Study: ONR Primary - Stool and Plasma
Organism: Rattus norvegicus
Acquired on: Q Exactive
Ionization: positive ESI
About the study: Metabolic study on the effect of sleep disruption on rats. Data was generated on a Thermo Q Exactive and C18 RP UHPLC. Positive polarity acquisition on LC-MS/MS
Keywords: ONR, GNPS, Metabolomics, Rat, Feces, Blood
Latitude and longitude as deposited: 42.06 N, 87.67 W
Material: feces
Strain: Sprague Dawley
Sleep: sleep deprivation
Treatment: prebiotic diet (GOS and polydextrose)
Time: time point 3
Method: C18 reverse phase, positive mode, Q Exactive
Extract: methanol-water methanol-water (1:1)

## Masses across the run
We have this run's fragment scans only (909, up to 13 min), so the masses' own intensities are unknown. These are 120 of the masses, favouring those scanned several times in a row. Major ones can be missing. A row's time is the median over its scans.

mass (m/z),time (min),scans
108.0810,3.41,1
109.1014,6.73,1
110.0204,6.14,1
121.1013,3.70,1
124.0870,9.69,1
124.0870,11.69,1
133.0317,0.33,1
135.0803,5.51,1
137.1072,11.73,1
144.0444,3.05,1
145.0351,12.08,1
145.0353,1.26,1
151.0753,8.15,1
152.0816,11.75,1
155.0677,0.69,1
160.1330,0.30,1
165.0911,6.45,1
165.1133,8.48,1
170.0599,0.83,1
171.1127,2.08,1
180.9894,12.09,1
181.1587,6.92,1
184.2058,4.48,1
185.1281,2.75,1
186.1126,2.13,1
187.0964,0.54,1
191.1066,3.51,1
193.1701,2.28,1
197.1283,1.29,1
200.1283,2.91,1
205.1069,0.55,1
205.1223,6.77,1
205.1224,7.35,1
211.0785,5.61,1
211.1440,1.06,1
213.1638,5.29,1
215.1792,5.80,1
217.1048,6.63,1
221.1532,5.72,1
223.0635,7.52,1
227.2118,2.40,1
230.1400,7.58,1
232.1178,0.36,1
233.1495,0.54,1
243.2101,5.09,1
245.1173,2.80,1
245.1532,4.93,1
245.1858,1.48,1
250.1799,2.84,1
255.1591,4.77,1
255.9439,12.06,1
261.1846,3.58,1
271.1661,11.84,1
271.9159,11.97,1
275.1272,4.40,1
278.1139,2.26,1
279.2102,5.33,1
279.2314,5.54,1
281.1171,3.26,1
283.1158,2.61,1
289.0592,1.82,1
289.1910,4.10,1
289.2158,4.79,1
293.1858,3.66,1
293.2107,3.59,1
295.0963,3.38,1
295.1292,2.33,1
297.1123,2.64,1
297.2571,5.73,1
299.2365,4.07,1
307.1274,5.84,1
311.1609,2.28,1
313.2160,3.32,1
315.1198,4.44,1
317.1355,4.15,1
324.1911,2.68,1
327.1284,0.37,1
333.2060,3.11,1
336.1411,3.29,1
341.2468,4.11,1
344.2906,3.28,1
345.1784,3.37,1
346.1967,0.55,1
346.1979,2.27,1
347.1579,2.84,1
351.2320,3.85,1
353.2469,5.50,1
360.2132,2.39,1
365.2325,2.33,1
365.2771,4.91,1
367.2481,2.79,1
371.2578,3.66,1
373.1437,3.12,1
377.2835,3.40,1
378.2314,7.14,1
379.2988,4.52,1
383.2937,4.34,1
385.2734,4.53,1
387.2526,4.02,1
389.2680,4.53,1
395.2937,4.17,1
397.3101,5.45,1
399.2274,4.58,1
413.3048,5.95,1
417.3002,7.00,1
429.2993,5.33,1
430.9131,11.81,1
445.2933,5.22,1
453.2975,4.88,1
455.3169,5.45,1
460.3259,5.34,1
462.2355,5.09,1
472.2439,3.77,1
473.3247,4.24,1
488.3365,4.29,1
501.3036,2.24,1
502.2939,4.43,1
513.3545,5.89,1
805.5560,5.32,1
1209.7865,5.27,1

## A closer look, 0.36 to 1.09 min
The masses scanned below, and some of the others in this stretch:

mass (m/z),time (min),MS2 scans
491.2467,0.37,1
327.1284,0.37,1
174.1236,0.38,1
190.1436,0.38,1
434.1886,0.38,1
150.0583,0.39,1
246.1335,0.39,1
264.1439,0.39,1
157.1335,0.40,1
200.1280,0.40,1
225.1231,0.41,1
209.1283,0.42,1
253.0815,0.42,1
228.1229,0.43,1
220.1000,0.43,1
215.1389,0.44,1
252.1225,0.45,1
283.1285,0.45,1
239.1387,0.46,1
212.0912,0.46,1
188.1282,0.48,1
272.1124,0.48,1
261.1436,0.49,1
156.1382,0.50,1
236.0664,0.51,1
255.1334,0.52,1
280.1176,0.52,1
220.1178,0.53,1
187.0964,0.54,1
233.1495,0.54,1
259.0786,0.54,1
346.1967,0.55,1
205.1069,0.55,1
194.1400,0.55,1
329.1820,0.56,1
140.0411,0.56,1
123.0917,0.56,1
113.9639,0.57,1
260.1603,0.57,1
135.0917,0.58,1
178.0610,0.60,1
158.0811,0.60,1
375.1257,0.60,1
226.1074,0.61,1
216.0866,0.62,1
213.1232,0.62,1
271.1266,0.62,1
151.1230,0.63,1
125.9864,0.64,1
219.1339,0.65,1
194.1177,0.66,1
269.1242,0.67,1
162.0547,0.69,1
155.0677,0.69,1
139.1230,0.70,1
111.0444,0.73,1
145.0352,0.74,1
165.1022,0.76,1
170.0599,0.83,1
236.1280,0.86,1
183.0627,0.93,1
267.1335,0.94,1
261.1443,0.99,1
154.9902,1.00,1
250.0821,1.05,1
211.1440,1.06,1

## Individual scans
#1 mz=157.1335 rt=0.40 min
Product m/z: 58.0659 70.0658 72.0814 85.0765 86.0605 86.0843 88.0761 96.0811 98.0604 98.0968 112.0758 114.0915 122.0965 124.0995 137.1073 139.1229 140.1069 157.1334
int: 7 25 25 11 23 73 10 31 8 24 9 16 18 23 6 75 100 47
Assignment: Likely formula C8H16N2O ([M+H]+, ion C8H17N2O+).
Peaks: 58.0659 C3H8N+ loss of C5H9NO; 70.0658 C4H8N+ loss of C4H9NO; 72.0814 C4H10N+ loss of C4H7NO; 85.0765 C4H9N2+ loss of C4H8O; 86.0605 C4H8NO+ loss of C4H9N; 88.0761 C4H10NO+ loss of C4H7N; 96.0811 C6H10N+ loss of C2H7NO; 98.0604 C5H8NO+ loss of C3H9N; 98.0968 C6H12N+ loss of C2H5NO; 112.0758 C6H10NO+ loss of C2H7N; 114.0915 C6H12NO+ loss of C2H5N; 122.0965 C8H12N+ loss of H2O + NH3; 139.1229 C8H15N2+ loss of H2O; 140.1069 C8H14NO+ loss of NH3; 157.1334 precursor

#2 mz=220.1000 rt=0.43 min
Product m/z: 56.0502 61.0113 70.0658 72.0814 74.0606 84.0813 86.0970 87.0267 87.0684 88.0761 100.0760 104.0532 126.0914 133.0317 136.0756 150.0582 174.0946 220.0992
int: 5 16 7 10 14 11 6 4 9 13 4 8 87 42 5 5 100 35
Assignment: Likely formula C9H17NO3S ([M+H]+, ion C9H18NO3S+). Likely class: Carboxylic acids and derivatives.
Ranked candidates for C9H17NO3S [M+H]+: CSCCC(NC(C)C(C)=O)C(=O)O (in silico) 17%; 4-methylsulfanyl-2-(2-oxobutylamino)butanoic acid, CCC(=O)CNC(CCSC)C(=O)O 5%; something else 78%
Peaks: 56.0502 C3H6N+; 61.0113 C2H5S+; 70.0658 C4H8N+; 72.0814 C4H10N+; 74.0606 C3H8NO+; 84.0813 C5H10N+; 86.0970 C5H12N+; 87.0267 C4H7S+; 88.0761 C4H10NO+; 100.0760 C5H10NO+; 104.0532 C4H10NS+; 126.0914 C7H12NO+ loss of C2H6O2S; 133.0317 C5H9O2S+ loss of C4H9NO; 136.0756 C8H10NO+; 150.0582 C5H12NO2S+ loss of C4H6O; 174.0946 C8H16NOS+ loss of CH2O2; 220.0992 precursor

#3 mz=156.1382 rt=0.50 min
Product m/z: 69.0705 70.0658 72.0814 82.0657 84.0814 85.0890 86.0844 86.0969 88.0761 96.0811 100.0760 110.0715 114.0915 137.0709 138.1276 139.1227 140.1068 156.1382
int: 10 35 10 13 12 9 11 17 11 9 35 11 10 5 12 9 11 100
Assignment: Composition C9H18NO+; not identified further.
Peaks: 69.0705 C5H9+ loss of C4H9NO; 70.0658 C4H8N+ loss of C5H10O; 72.0814 C4H10N+ loss of C5H8O; 82.0657 C5H8N+ loss of C4H10O; 84.0814 C5H10N+ loss of C4H8O; 86.0969 C5H12N+ loss of C4H6O; 88.0761 C4H10NO+ loss of C5H8; 96.0811 C6H10N+ loss of C3H8O; 100.0760 C5H10NO+ loss of C4H8; 114.0915 C6H12NO+ loss of C3H6; 138.1276 C9H16N+ loss of H2O; 140.1068 C8H14NO+ loss of CH4; 156.1382 precursor

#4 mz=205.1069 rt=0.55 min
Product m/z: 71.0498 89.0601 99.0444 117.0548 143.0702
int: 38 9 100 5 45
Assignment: Composition C9H17O5+; not identified further.
Peaks: 71.0498 C4H7O+; 89.0601 C4H9O2+; 99.0444 C5H7O2+; 117.0548 C5H9O3+ loss of C4H8O2; 143.0702 C7H11O3+ loss of C2H6O2

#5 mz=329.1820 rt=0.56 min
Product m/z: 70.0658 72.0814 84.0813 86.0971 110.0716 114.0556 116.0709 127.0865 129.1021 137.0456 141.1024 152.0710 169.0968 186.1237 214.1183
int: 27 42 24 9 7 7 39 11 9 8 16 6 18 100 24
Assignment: [M+H]+ of C14H24N4O5; a weak lead is Asn-Val-Pro, CC(C)C(NC(=O)C(N)CC(N)=O)C(=O)N1CCCC1C(=O)O or something close to it. Likely class: Carboxylic acids and derivatives.
Peaks: 70.0658 C4H8N+; 72.0814 C4H10N+; 84.0813 C5H10N+; 86.0971 C5H12N+; 110.0716 C5H8N3+; 114.0556 C5H8NO2+; 116.0709 C5H10NO2+; 127.0865 C6H11N2O+; 129.1021 C6H13N2O+; 141.1024 C7H13N2O+; 152.0710 C8H10NO2+; 169.0968 C8H13N2O2+; 186.1237 C8H16N3O2+; 214.1183 C9H16N3O3+

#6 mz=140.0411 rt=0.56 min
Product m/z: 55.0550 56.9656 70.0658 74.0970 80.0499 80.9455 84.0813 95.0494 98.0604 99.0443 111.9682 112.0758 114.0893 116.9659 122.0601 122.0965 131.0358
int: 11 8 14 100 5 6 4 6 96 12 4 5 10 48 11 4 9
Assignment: Formula: undetermined. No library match.

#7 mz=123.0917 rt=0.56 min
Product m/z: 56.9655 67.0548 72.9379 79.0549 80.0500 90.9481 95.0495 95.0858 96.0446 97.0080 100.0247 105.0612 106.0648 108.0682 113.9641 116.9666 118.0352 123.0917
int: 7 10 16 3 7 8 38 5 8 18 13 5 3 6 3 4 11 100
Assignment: Best ion formula, uncertain: C7H11N2+. May be an in-source fragment.

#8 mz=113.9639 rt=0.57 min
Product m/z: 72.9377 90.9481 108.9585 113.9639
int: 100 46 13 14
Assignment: Reads as iron adduct ion (FeC2H4NO+).

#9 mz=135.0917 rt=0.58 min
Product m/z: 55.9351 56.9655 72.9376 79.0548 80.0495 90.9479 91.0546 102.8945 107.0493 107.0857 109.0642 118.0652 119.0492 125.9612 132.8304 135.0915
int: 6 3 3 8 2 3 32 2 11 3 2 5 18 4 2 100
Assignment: Composition C8H11N2+; not identified further.

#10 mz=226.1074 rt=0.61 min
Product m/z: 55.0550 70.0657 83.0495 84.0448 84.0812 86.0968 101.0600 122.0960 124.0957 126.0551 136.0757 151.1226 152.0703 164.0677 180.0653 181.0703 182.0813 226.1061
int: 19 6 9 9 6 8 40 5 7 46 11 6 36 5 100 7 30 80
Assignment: Precursor loses C2H6O to 180.0653. Candidate ion formulas, none certain: C11H16NO4+ 0.84. Assuming C11H16NO4+: peaks explained: 182.0813 C9H12NO3+, 180.0653 C9H10NO3+, 152.0703 C8H10NO2+, 136.0757 C8H10NO+, 126.0551 C6H8NO2+, 122.0960 C8H12N+, 101.0600 C5H9O2+, 86.0968 C5H12N+, 84.0812 C5H10N+, 84.0448 C4H6NO+, 83.0495 C5H7O+, 70.0657 C4H8N+, 55.0550 C4H7+. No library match.

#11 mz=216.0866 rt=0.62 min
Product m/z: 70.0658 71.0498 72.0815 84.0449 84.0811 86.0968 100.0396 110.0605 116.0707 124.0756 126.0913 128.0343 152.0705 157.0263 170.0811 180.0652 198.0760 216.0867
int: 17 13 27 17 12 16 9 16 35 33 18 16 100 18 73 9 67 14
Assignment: Likely formula C9H13NO5 ([M+H]+, ion C9H14NO5+). Likely class: Carboxylic acids and derivatives.
Peaks: 70.0658 C4H8N+; 71.0498 C4H7O+; 72.0815 C4H10N+; 84.0449 C4H6NO+; 84.0811 C5H10N+; 86.0968 C5H12N+; 100.0396 C4H6NO2+; 110.0605 C6H8NO+; 116.0707 C5H10NO2+; 124.0756 C7H10NO+ loss of C2H4O4; 126.0913 C7H12NO+ loss of C2H2O4; 128.0343 C5H6NO3+ loss of C4H8O2; 152.0705 C8H10NO2+ loss of CH2O2 + H2O; 170.0811 C8H12NO3+ loss of CH2O2; 180.0652 C9H10NO3+ loss of 2 H2O; 198.0760 C9H12NO4+ loss of H2O; 216.0867 precursor

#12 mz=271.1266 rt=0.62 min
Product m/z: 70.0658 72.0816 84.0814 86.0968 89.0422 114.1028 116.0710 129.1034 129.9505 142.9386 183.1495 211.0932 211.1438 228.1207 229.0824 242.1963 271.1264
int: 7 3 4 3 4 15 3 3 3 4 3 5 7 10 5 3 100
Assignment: Best ion formula, uncertain: C10H20N2NaO5+. Another ion of the same compound would help confirm this.

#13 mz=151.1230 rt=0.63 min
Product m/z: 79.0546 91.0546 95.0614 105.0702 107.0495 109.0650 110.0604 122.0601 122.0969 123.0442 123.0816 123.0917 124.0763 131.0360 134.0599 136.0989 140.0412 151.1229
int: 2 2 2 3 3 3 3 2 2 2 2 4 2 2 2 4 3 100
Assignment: Likely formula C9H14N2 ([M+H]+, ion C9H15N2+).

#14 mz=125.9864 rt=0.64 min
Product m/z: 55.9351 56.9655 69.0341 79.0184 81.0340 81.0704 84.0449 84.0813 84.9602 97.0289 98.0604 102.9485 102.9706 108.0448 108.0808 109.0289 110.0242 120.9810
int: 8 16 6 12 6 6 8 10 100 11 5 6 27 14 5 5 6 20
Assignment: Reads as calcium adduct ion (CaC3H4NO2+).

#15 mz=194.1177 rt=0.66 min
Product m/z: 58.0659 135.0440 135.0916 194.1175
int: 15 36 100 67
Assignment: Best ion formula, uncertain: C11H16NO2+.

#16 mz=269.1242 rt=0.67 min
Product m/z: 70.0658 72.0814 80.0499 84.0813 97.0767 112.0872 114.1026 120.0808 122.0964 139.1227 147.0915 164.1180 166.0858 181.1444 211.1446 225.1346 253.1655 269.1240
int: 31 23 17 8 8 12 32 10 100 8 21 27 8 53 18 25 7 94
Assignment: Precursor loses CO2 to 225.1346. Candidate ion formulas, none certain: C11H17N4O4+ 0.62. The first would be C11H16N4O4 as [M+H]+. Assuming C11H17N4O4+: assigned product ions: 225.1346 C10H17N4O2+, 181.1444 C9H17N4+, 166.0858 C9H12NO2+, 164.1180 C9H14N3+, 147.0915 C9H11N2+, 139.1227 C8H15N2+, 122.0964 C8H12N+, 120.0808 C8H10N+, 114.1026 C5H12N3+, 112.0872 C5H10N3+, 97.0767 C5H9N2+, 84.0813 C5H10N+, 80.0499 C5H6N+, 72.0814 C4H10N+, 70.0658 C4H8N+. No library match.

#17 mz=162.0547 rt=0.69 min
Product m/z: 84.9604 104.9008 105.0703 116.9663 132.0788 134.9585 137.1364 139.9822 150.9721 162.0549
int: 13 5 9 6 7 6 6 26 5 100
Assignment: Best ion formula, uncertain: C9H8NO2+. A better scan would help confirm this.

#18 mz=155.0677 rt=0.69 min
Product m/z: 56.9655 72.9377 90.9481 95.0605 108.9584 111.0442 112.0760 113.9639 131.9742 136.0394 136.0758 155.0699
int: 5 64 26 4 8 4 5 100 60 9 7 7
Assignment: Formula: undetermined. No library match.

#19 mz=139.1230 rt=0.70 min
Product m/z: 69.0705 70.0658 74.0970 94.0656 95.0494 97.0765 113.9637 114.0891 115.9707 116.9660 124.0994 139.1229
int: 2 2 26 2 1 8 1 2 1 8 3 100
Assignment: Likely formula C8H14N2 ([M+H]+, ion C8H15N2+).
Peaks: 69.0705 C5H9+ loss of C3H6N2; 70.0658 C4H8N+ loss of C4H7N; 74.0970 C4H12N+ loss of C4H3N; 94.0656 C6H8N+ loss of C2H7N; 97.0765 C5H9N2+ loss of C3H6; 139.1229 precursor

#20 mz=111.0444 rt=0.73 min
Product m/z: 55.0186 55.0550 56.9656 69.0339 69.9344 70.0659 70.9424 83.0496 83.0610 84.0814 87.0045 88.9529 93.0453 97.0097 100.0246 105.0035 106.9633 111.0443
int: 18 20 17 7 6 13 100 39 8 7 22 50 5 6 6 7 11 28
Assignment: Precursor loses CO to 83.0496. Fragments with one fitting formula: 83.0496 C5H7O+, 69.0339 C4H5O+. Formula: undetermined. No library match.

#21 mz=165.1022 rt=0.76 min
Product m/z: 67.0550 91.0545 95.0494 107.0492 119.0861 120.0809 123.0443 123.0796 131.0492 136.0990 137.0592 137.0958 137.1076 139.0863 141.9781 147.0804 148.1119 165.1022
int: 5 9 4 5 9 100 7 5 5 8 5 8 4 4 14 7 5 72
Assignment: Likely formula C9H12N2O ([M+H]+, ion C9H13N2O+).
Ranked candidates for C9H12N2O [M+H]+: NC(=O)C(N)Cc1ccccc1 21%; something else 79%
Peaks: 67.0550 C5H7+ loss of C4H6N2O; 91.0545 C7H7+ loss of C2H6N2O; 95.0494 C6H7O+ loss of C3H6N2; 107.0492 C7H7O+ loss of C2H6N2; 120.0809 C8H10N+ loss of CH3NO; 123.0796 C8H11O+ loss of CH2N2; 137.1076 C8H13N2+ loss of CO; 139.0863 C7H11N2O+ loss of C2H2; 165.1022 precursor

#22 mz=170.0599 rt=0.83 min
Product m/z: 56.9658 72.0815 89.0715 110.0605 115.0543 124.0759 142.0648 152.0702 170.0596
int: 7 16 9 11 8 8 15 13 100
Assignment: Composition C11H8NO+; not identified further.

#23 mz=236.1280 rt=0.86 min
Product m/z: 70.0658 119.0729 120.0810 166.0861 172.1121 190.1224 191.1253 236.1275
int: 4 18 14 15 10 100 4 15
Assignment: Likely formula C13H17NO3 ([M+H]+, ion C13H18NO3+). Likely class: Carboxylic acids and derivatives.
Ranked candidates for C13H17NO3 [M+H]+: CC(=O)C(C)NC(Cc1ccccc1)C(=O)O (in silico) 19%; something else 81%
Peaks: 70.0658 C4H8N+; 119.0729 C8H9N+•; 120.0810 C8H10N+; 166.0861 C9H12NO2+ loss of C4H6O; 172.1121 C12H14N+ loss of CH2O2 + H2O; 190.1224 C12H16NO+ loss of CH2O2; 236.1275 precursor

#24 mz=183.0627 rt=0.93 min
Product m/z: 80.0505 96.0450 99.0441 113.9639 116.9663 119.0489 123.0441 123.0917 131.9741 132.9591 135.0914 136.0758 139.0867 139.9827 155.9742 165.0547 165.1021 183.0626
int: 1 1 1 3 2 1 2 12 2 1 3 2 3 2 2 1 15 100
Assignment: Fragments with one fitting formula: 99.0441 C5H7O2+. Formula: undetermined. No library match.

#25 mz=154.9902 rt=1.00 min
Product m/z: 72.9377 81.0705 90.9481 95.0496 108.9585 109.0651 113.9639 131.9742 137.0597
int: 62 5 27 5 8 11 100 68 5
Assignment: Likely inorganic or metal-containing ion.

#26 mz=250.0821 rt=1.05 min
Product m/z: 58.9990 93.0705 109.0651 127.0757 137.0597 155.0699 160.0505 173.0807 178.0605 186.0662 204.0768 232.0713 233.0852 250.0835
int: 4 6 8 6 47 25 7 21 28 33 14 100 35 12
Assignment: Composition C11H12N3O4+; not identified further.
Peaks: 93.0705 C7H9+; 109.0651 C7H9O+; 137.0597 C8H9O2+; 155.0699 C8H11O3+ loss of C3HN3O; 160.0505 C8H6N3O+ loss of C3H6O3; 178.0605 C8H8N3O2+ loss of C3H4O2; 186.0662 C10H8N3O+ loss of CH2O2 + H2O; 204.0768 C10H10N3O2+ loss of CH2O2; 232.0713 C11H10N3O3+ loss of H2O; 250.0835 precursor

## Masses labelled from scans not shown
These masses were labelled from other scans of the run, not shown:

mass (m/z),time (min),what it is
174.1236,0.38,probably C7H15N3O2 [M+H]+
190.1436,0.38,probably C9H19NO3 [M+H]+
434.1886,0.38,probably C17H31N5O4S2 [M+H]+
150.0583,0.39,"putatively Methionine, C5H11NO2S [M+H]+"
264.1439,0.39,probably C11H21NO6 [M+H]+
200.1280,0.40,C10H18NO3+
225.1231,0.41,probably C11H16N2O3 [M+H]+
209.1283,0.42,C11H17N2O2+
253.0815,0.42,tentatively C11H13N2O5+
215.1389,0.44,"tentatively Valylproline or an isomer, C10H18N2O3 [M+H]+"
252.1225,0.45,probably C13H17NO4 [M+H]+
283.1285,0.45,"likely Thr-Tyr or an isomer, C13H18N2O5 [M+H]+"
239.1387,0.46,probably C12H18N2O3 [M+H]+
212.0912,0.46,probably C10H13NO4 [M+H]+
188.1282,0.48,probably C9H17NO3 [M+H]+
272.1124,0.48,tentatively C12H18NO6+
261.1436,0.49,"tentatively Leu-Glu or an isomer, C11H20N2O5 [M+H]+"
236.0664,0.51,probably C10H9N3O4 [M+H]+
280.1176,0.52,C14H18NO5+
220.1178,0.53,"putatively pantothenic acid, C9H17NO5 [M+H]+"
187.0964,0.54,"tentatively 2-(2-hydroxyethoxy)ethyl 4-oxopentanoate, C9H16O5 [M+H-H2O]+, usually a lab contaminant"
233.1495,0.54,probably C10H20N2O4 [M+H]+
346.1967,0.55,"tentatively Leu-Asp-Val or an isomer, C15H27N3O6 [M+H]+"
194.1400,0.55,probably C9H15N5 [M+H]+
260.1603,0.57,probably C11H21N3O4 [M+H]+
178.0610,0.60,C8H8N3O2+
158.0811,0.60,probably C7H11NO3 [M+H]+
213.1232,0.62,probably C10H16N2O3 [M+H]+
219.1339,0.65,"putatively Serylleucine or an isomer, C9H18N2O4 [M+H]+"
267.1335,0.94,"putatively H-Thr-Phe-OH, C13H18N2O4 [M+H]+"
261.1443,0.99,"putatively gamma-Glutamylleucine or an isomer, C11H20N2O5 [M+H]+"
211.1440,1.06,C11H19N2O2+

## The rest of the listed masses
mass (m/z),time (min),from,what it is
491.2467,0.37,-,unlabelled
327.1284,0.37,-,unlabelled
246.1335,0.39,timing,probably [M+H-H2O]+ of the molecule that gives 264.1439 (C11H21NO6)
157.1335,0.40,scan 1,probably C8H16N2O [M+H]+
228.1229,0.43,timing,probably [M+H-2H2O]+ of the molecule that gives 264.1439 (C11H21NO6)
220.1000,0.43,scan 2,probably C9H17NO3S [M+H]+
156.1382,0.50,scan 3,C9H18NO+
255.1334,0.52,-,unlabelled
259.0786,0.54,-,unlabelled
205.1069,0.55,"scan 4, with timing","probably [M+H]+ of the molecule that gives 187.0964 (tentatively 2-(2-hydroxyethoxy)ethyl 4-oxopentanoate), usually a lab contaminant"
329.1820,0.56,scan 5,"tentatively Asn-Val-Pro or an isomer, C14H24N4O5 [M+H]+"
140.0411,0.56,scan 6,unlabelled
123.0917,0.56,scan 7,tentatively C7H11N2+
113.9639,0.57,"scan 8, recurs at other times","probably an iron adduct ion (perhaps background, or a peak's tail)"
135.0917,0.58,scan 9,probably C8H11N2+
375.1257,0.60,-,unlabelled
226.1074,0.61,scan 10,unlabelled
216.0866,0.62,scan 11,probably C9H13NO5 [M+H]+
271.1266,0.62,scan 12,tentatively C10H20N2NaO5+
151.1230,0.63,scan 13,probably C9H14N2 [M+H]+
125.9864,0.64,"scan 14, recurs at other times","probably a calcium adduct ion (perhaps background, or a peak's tail)"
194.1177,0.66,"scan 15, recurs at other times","tentatively C11H16NO2+ (perhaps background, or a peak's tail)"
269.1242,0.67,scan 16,unlabelled
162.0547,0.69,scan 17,tentatively C9H8NO2+
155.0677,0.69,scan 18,unlabelled
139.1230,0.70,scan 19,probably C8H14N2 [M+H]+
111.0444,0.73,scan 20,unlabelled
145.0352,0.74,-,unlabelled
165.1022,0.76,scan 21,probably C9H12N2O [M+H]+
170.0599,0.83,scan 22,probably C11H8NO+
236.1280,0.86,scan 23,probably C13H17NO3 [M+H]+
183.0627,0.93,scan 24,unlabelled
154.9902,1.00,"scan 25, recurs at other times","probably an inorganic or metal-containing ion (perhaps background, or a peak's tail)"
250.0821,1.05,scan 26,C11H12N3O4+

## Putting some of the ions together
- At 0.39 min, 3 masses probably come from one molecule, C11H21NO6: 264.1439 [M+H]+, 246.1335 [M+H-H2O]+ and 228.1229 [M+H-2H2O]+.
- At 0.54 min, 2 masses probably come from one molecule, tentatively 2-(2-hydroxyethoxy)ethyl 4-oxopentanoate (C9H16O5), usually a lab contaminant: 187.0964 [M+H-H2O]+ and 205.1069 [M+H]+.